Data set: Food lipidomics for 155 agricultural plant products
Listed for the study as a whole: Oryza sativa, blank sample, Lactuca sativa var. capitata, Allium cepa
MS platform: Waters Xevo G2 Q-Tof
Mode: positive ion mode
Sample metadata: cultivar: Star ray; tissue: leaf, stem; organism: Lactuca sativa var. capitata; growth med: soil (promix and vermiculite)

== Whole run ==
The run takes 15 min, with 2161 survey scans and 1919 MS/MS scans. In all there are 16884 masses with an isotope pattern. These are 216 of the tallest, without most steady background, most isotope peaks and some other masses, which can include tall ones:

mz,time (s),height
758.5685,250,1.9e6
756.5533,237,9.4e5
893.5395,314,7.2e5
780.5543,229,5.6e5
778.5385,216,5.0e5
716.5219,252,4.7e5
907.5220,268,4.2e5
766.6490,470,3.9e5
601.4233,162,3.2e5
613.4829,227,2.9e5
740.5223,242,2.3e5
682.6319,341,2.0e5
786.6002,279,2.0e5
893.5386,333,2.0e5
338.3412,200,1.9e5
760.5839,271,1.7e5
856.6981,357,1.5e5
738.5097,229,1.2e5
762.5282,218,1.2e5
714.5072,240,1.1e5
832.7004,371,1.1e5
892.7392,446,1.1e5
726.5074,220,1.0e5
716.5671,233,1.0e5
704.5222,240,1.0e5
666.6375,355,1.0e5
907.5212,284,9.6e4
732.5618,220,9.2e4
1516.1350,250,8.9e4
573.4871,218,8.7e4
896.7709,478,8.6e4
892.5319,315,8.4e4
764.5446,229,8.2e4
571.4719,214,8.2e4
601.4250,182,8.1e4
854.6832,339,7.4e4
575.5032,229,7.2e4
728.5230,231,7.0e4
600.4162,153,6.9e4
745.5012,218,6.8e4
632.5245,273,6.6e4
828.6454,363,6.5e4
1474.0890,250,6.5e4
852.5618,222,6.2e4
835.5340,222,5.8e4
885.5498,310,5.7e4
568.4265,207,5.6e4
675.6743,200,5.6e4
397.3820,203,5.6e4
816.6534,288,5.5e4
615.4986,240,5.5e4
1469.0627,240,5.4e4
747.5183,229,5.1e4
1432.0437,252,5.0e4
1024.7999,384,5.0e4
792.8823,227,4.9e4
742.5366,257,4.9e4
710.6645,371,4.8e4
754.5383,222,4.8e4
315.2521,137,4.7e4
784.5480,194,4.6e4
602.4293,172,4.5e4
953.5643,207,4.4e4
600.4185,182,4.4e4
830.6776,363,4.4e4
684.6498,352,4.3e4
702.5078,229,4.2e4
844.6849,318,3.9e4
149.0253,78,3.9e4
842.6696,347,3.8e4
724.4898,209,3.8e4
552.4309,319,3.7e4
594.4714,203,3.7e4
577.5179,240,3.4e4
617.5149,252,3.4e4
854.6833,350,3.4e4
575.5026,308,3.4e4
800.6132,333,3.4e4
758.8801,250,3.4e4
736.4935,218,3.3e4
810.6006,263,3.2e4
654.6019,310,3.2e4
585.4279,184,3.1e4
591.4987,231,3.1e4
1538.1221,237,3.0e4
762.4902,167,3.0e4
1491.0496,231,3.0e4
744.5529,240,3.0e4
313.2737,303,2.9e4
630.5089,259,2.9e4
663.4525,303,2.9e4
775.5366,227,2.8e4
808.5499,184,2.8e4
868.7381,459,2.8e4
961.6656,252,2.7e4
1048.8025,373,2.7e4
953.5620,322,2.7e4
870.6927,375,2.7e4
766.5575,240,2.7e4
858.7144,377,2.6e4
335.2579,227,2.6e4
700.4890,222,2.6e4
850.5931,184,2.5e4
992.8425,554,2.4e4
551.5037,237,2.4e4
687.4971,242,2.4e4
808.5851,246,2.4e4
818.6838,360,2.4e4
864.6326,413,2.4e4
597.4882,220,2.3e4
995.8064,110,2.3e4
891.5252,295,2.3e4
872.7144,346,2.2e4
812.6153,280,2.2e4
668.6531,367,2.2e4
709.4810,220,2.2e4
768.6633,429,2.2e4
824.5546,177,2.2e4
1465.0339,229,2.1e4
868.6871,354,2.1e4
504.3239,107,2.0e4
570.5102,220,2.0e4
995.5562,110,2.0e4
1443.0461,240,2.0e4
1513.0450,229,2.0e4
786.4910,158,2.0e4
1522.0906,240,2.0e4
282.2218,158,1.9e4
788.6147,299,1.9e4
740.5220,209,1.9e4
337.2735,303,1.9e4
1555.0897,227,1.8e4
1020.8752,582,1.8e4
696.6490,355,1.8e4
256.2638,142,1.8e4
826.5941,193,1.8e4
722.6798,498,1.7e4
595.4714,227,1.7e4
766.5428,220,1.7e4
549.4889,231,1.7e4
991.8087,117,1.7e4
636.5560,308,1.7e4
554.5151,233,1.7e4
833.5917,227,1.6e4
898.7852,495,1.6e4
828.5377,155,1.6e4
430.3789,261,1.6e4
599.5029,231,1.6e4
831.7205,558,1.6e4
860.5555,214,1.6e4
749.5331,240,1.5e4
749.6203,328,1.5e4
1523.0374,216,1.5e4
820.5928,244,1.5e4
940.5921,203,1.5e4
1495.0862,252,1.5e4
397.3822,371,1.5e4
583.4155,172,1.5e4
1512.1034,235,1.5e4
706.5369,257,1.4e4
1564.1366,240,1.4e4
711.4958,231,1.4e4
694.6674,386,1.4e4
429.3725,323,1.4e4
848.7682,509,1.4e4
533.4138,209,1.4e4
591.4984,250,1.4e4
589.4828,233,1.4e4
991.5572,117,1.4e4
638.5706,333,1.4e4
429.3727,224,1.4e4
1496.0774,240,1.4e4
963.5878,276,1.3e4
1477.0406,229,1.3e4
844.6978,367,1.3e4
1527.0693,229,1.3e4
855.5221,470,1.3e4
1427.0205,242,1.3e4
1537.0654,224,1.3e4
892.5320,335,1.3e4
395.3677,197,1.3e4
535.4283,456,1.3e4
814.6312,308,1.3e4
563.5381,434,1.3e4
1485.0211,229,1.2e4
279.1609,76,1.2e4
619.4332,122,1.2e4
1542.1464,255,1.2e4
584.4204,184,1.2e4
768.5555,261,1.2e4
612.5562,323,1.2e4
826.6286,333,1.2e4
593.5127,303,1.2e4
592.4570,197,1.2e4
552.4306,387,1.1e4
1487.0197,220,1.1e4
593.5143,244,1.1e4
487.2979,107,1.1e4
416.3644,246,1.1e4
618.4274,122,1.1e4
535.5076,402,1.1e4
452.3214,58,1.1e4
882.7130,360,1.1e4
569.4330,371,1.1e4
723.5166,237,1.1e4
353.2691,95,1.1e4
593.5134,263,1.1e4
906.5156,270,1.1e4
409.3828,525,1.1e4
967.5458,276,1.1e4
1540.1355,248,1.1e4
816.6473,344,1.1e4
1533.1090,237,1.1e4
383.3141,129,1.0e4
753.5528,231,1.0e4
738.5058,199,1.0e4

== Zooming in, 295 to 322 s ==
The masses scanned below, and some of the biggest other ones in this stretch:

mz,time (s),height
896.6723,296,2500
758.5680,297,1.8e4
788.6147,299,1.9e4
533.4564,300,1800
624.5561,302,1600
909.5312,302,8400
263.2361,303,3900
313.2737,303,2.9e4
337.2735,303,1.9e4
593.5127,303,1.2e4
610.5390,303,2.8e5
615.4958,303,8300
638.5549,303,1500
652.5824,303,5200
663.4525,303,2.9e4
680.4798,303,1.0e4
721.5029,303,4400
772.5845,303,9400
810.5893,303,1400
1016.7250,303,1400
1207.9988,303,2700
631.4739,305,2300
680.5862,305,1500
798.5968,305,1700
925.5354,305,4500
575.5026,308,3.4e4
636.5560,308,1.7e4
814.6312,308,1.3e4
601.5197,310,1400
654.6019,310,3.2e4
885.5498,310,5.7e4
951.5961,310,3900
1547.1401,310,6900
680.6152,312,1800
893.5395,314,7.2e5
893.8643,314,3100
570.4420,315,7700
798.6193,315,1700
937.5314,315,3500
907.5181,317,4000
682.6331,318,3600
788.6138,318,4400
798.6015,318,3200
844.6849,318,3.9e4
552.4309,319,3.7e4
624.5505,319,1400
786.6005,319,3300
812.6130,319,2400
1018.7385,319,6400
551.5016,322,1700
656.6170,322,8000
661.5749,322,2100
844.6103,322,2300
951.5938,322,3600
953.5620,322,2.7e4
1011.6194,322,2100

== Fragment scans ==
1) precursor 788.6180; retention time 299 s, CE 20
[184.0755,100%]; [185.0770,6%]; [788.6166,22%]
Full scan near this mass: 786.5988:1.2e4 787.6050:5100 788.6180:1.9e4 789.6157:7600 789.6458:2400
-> Ion C44H87NO8P+, likely [M+H]+ of C44H86NO8P; structure open. Estimated probability 0.99. Class: Glycerophospholipids.
Peak assignments:
184.0755 = C12H10NO+
788.6166 = C44H87NO8P+ (precursor)

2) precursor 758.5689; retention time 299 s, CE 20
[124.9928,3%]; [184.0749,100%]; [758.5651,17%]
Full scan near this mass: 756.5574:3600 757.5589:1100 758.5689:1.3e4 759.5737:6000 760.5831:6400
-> Lipid: PC 34:2 (C42H80NO8P, [M+H]+).

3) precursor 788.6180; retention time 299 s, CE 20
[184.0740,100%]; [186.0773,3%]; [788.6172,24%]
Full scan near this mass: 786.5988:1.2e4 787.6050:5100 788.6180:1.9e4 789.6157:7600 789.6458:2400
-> PC 36:1, C44H86NO8P, [M+H]+; phosphatidylcholine by its class-specific fragments.

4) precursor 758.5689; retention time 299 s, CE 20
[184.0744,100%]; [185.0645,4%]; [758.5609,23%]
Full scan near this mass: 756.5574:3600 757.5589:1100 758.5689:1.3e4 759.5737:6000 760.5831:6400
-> Lipid: PC 34:2 (C42H80NO8P, [M+H]+).

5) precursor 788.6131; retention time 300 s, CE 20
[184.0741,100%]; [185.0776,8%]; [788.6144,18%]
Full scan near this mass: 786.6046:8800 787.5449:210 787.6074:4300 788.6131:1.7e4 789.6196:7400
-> Level 3: PC 36:1 | C44H86NO8P | [M+H]+.

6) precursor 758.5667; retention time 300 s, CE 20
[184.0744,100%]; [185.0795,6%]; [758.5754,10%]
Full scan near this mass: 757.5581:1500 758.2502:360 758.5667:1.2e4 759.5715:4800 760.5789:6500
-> PC 34:2, C42H80NO8P, [M+H]+; phosphatidylcholine by its class-specific fragments.

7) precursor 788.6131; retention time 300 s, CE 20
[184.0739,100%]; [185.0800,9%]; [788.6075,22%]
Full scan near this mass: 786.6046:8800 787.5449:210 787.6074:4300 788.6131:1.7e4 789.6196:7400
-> Fragments are those of a phosphatidylcholine. Mass fits PC 36:1, C44H86NO8P, as [M+H]+.

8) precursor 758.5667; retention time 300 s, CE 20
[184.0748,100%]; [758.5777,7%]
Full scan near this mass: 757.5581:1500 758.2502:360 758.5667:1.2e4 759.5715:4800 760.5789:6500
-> PC 34:2, C42H80NO8P, [M+H]+; phosphatidylcholine by its class-specific fragments.

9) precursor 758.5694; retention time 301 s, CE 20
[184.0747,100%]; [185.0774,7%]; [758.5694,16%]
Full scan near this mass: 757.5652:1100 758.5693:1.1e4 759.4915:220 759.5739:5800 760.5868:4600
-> Level 3: PC 34:2 | C42H80NO8P | [M+H]+.

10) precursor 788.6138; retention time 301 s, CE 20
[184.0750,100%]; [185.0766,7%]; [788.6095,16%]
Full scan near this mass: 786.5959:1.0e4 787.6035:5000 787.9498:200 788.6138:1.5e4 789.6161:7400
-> phosphatidylcholine; PC 36:1; C44H86NO8P; [M+H]+.

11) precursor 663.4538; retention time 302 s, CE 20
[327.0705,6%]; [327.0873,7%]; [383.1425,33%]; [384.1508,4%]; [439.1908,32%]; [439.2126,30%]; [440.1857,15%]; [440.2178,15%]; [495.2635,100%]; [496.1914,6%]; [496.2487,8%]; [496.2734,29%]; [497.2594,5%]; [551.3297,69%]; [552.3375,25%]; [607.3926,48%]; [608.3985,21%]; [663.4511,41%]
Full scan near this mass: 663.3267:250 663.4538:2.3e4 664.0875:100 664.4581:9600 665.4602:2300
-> Tentative: Tris(2,4-di-tert-butylphenyl)phosphate (C42H63O4P, [M+H]+), CC(C)(C)c1ccc(OP(=O)(Oc2ccc(C(C)(C)C)cc2C(C)(C)C)Oc2ccc(C(C)(C)C)cc2C(C)(C)C)c(C(C)(C)C)c1, or a close isomer. Belongs to Organic acids and derivatives > Organic phosphoric acids and derivatives.
Peak assignments:
383.1425 = C22H24O4P+
495.2635 = C30H40O4P+
551.3297 = C34H48O4P+
607.3926 = C38H56O4P+
663.4511 = C42H64O4P+ (precursor)

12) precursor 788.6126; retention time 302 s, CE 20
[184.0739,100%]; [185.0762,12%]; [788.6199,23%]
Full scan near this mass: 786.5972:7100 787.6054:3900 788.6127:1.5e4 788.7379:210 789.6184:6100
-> Lipid: PC 36:1 (C44H86NO8P, [M+H]+). Sum composition; the individual chains are not resolved.

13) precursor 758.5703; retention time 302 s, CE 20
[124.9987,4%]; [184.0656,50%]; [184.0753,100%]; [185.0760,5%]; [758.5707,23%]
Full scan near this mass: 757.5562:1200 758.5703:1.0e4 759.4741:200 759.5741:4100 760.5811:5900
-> phosphatidylcholine; PC 34:2; C42H80NO8P; [M+H]+. Only the total of carbons and double bonds is known.

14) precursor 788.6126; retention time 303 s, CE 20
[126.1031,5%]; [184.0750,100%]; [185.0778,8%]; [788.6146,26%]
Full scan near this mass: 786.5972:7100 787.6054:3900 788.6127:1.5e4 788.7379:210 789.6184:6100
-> PC 36:1, C44H86NO8P, [M+H]+; phosphatidylcholine by its class-specific fragments.

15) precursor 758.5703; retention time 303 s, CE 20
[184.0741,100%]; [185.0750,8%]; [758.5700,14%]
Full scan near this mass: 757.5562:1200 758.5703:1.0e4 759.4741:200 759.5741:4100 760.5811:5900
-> PC 34:2, C42H80NO8P, [M+H]+; phosphatidylcholine by its class-specific fragments. Only the total of carbons and double bonds is known.

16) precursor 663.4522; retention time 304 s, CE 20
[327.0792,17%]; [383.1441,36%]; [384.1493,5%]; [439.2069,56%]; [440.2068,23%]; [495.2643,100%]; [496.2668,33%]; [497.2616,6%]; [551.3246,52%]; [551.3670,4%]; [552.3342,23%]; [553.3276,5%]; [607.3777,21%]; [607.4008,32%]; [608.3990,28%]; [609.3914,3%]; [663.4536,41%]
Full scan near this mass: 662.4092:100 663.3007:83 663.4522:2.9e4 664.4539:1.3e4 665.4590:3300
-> Level 2: Tris(2,4-di-tert-butylphenyl)phosphate | C42H63O4P | [M+H]+ | CC(C)(C)c1ccc(OP(=O)(Oc2ccc(C(C)(C)C)cc2C(C)(C)C)Oc2ccc(C(C)(C)C)cc2C(C)(C)C)c(C(C)(C)C)c1. (Organic acids and derivatives / Organic phosphoric acids and derivatives).
Peak assignments:
383.1441 = C22H24O4P+
439.2069 = C26H32O4P+
495.2643 = C30H40O4P+
551.3246 = C34H48O4P+
663.4536 = C42H64O4P+ (precursor)

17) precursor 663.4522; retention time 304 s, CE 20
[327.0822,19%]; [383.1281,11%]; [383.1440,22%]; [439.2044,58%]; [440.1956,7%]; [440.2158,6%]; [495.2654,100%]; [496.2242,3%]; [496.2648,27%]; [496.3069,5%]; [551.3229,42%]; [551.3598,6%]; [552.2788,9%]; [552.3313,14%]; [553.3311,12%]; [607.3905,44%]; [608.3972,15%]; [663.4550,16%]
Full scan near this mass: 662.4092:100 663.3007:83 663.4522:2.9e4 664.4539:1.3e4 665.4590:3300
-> Neutral formula C42H63O4P ([M+H]+); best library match Tris(2,4-di-tert-butylphenyl)phosphate, SMILES c1(C(C)(C)C)cc(C(C)(C)C)ccc1OP(=O)(Oc1ccc(C(C)(C)C)cc1C(C)(C)C)Oc1ccc(C(C)(C)C)cc1C(C)(C)C. (Organic acids and derivatives / Organic phosphoric acids and derivatives).
Peak assignments:
383.1440 = C22H24O4P+
439.2044 = C26H32O4P+
495.2654 = C30H40O4P+
607.3905 = C38H56O4P+
663.4550 = C42H64O4P+ (precursor)

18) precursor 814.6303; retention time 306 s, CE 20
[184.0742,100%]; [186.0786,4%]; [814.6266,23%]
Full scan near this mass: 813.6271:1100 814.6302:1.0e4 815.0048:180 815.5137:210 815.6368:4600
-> Level 3: PC 38:2 | C46H88NO8P | [M+H]+.

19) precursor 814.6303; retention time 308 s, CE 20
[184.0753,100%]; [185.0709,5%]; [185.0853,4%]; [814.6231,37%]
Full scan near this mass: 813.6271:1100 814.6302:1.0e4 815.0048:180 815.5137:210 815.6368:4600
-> PC 38:2, C46H88NO8P, [M+H]+; phosphatidylcholine by its class-specific fragments.

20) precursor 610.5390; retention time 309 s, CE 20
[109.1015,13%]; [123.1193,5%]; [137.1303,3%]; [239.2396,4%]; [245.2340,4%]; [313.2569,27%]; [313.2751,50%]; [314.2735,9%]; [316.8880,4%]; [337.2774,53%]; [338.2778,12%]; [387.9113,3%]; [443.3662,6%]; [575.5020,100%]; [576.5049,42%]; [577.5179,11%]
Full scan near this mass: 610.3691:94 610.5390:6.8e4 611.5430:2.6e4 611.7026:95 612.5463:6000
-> The ion is C37H72NO5+. Estimated probability 1.00. Class: Glycerolipids.
Peak assignments:
109.1015 = C8H13+
313.2751 = C19H37O3+
337.2774 = C21H37O3+
575.5020 = C37H67O4+

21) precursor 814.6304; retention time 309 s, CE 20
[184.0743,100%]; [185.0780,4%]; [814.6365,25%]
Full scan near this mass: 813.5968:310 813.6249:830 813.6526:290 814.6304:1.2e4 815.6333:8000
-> [M+H]+ of PC 38:2, C46H88NO8P (rule-based lipid annotation). Sum composition; the individual chains are not resolved.

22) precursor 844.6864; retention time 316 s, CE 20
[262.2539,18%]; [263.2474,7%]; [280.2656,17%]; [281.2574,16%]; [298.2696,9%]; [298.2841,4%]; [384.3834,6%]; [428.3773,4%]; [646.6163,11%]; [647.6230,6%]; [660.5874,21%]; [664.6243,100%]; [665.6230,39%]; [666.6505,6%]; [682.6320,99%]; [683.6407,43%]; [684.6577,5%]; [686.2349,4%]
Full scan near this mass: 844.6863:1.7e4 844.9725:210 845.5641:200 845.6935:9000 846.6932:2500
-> Ion C48H94NO10+, likely [M+H]+ of C48H93NO10; structure open. Estimated probability 0.95. Class: Sphingolipids.
Peak assignments:
262.2539 = C18H32N+
280.2656 = C18H34NO+
384.3834 = C24H50NO2+
428.3773 = C25H50NO4+
646.6163 = C42H80NO3+
664.6243 = C42H82NO4+
665.6230 = C46H81O2+
666.6505 = C46H84NO+
682.6320 = C42H84NO5+

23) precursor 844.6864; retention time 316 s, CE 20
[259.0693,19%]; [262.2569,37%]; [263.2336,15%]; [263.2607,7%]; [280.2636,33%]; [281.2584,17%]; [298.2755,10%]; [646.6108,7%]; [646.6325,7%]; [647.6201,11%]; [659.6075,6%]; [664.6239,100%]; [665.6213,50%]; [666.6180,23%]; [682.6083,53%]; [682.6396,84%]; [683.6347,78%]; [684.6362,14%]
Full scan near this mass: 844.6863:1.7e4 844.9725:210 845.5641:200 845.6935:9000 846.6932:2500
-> Ion C48H94NO10+, likely [M+H]+ of C48H93NO10; structure open. Estimated probability 0.93. Class: Sphingolipids.
Peak assignments:
280.2636 = C18H34NO+
298.2755 = C18H36NO2+
646.6108 = C42H80NO3+
646.6325 = C46H80N+
664.6239 = C42H82NO4+
665.6213 = C46H81O2+
666.6180 = C45H80NO2+
682.6083 = C45H80NO3+
682.6396 = C42H84NO5+
683.6347 = C46H83O3+

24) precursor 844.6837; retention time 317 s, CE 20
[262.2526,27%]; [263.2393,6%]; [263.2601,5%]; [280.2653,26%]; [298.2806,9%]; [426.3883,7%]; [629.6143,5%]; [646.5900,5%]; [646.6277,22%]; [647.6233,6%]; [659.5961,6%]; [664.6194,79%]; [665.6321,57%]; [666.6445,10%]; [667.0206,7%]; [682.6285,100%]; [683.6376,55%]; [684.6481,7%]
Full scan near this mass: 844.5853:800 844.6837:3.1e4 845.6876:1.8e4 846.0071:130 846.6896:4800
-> Ion C48H94NO10+, likely [M+H]+ of C48H93NO10; structure open. Estimated probability 0.95. Class: Sphingolipids.
Peak assignments:
262.2526 = C18H32N+
263.2393 = C18H31O+
280.2653 = C18H34NO+
629.6143 = C39H81O5+
646.6277 = C46H80N+
664.6194 = C42H82NO4+
666.6445 = C42H84NO4+
682.6285 = C42H84NO5+
683.6376 = C46H83O3+
684.6481 = C42H86NO5+

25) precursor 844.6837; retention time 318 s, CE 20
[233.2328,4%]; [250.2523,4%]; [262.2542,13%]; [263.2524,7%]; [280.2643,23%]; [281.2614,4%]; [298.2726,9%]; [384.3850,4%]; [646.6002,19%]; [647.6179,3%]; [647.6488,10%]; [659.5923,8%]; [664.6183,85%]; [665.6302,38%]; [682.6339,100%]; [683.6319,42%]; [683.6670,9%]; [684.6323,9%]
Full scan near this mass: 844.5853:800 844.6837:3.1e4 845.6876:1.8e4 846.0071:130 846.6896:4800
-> Ion C48H94NO10+, likely [M+H]+ of C48H93NO10; structure open. Estimated probability 0.96. Class: Sphingolipids.
Peak assignments:
262.2542 = C18H32N+
280.2643 = C18H34NO+
298.2726 = C18H36NO2+
384.3850 = C24H50NO2+
646.6002 = C38H80NO6+
647.6488 = C47H83+
664.6183 = C42H82NO4+
682.6339 = C42H84NO5+
683.6319 = C46H83O3+
683.6670 = C47H87O2+

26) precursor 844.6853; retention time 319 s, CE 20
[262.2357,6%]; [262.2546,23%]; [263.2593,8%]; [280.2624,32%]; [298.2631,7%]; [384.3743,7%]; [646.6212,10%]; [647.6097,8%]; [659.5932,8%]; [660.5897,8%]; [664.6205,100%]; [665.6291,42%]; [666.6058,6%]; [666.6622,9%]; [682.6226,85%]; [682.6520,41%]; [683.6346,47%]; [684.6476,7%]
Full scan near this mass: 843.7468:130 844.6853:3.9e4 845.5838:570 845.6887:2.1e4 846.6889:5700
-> Ion C48H94NO10+, likely [M+H]+ of C48H93NO10; structure open. Estimated probability 0.93. Class: Sphingolipids.
Peak assignments:
262.2357 = C14H32NO3+
262.2546 = C18H32N+
280.2624 = C18H34NO+
647.6097 = C46H79O+
664.6205 = C42H82NO4+
665.6291 = C46H81O2+
666.6058 = C41H80NO5+
666.6622 = C46H84NO+
682.6520 = C46H84NO2+
683.6346 = C46H83O3+
684.6476 = C42H86NO5+

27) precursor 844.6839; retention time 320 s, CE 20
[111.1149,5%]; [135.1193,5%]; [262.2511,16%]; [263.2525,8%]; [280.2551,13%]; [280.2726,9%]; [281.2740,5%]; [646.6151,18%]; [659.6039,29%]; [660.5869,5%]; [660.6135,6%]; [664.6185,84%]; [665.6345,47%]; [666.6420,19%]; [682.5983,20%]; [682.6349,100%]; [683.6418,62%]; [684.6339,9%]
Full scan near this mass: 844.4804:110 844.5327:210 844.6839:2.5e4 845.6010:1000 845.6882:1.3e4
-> Ion C48H94NO10+, likely [M+H]+ of C48H93NO10; structure open. Estimated probability 0.92. Class: Sphingolipids.
Peak assignments:
262.2511 = C18H32N+
646.6151 = C42H80NO3+
660.6135 = C39H82NO6+
664.6185 = C42H82NO4+
666.6420 = C42H84NO4+
682.5983 = C41H80NO6+
682.6349 = C42H84NO5+
684.6339 = C45H82NO3+

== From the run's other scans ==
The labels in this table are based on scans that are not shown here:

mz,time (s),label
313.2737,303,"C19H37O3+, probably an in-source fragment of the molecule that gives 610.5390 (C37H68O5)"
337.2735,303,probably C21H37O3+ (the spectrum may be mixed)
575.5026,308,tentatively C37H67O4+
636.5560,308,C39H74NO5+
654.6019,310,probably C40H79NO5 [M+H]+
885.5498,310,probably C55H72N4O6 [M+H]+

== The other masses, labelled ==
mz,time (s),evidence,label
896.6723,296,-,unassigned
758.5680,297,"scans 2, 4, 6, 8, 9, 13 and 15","PC 34:2, C42H80NO8P [M+H]+"
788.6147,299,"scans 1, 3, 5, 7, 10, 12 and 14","PC 36:1, C44H86NO8P [M+H]+"
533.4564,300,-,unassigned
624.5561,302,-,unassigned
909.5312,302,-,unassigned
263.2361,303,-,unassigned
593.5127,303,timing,probably [M+H]+ of the molecule that gives 610.5390 (C37H68O5)
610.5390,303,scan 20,"C37H72NO5+, which with 593.5127, 615.4958, 1207.9988 and 313.2737 fits [M+NH4]+ of C37H68O5"
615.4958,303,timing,probably [M+Na]+ of the molecule that gives 610.5390 (C37H68O5)
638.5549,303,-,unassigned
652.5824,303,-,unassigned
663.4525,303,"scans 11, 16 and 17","putatively Tris(2,4-di-tert-butylphenyl)phosphate, C42H63O4P [M+H]+, usually a lab contaminant"
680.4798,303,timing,"probably [M+NH4]+ of the molecule that gives 663.4525 (putatively Tris(2,4-di-tert-butylphenyl)phosphate), usually a lab contaminant"
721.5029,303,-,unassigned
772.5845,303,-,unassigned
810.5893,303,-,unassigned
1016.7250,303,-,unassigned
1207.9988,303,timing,probably [2M+Na]+ of the molecule that gives 610.5390 (C37H68O5)
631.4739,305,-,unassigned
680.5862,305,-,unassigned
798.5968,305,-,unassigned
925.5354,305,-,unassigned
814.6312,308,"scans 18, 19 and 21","PC 38:2, C46H88NO8P [M+H]+"
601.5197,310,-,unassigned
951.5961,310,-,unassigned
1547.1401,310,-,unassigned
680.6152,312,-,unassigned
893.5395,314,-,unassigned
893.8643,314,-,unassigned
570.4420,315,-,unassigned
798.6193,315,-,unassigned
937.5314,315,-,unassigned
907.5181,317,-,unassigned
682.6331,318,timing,probably an in-source fragment of the molecule that gives 844.6849 (C48H93NO10)
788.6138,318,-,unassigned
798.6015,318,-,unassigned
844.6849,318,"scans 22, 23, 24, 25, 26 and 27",probably C48H93NO10 [M+H]+
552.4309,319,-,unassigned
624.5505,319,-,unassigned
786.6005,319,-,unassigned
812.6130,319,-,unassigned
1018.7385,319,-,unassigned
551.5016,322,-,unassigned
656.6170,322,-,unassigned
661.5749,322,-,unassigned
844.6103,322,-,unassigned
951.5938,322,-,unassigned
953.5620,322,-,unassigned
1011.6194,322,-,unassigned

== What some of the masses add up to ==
- At 303 s, 2 masses probably come from one molecule, putatively Tris(2,4-di-tert-butylphenyl)phosphate (C42H63O4P), usually a lab contaminant: 663.4525 [M+H]+ and 680.4798 [M+NH4]+.
- At 303 s, 5 masses probably come from one molecule, C37H68O5: 610.5390 [M+NH4]+, 593.5127 [M+H]+, 615.4958 [M+Na]+, 1207.9988 [2M+Na]+ and 313.2737 fragment.
- At 318 s, 2 masses probably come from one molecule, C48H93NO10: 844.6849 [M+H]+ and 682.6331 fragment.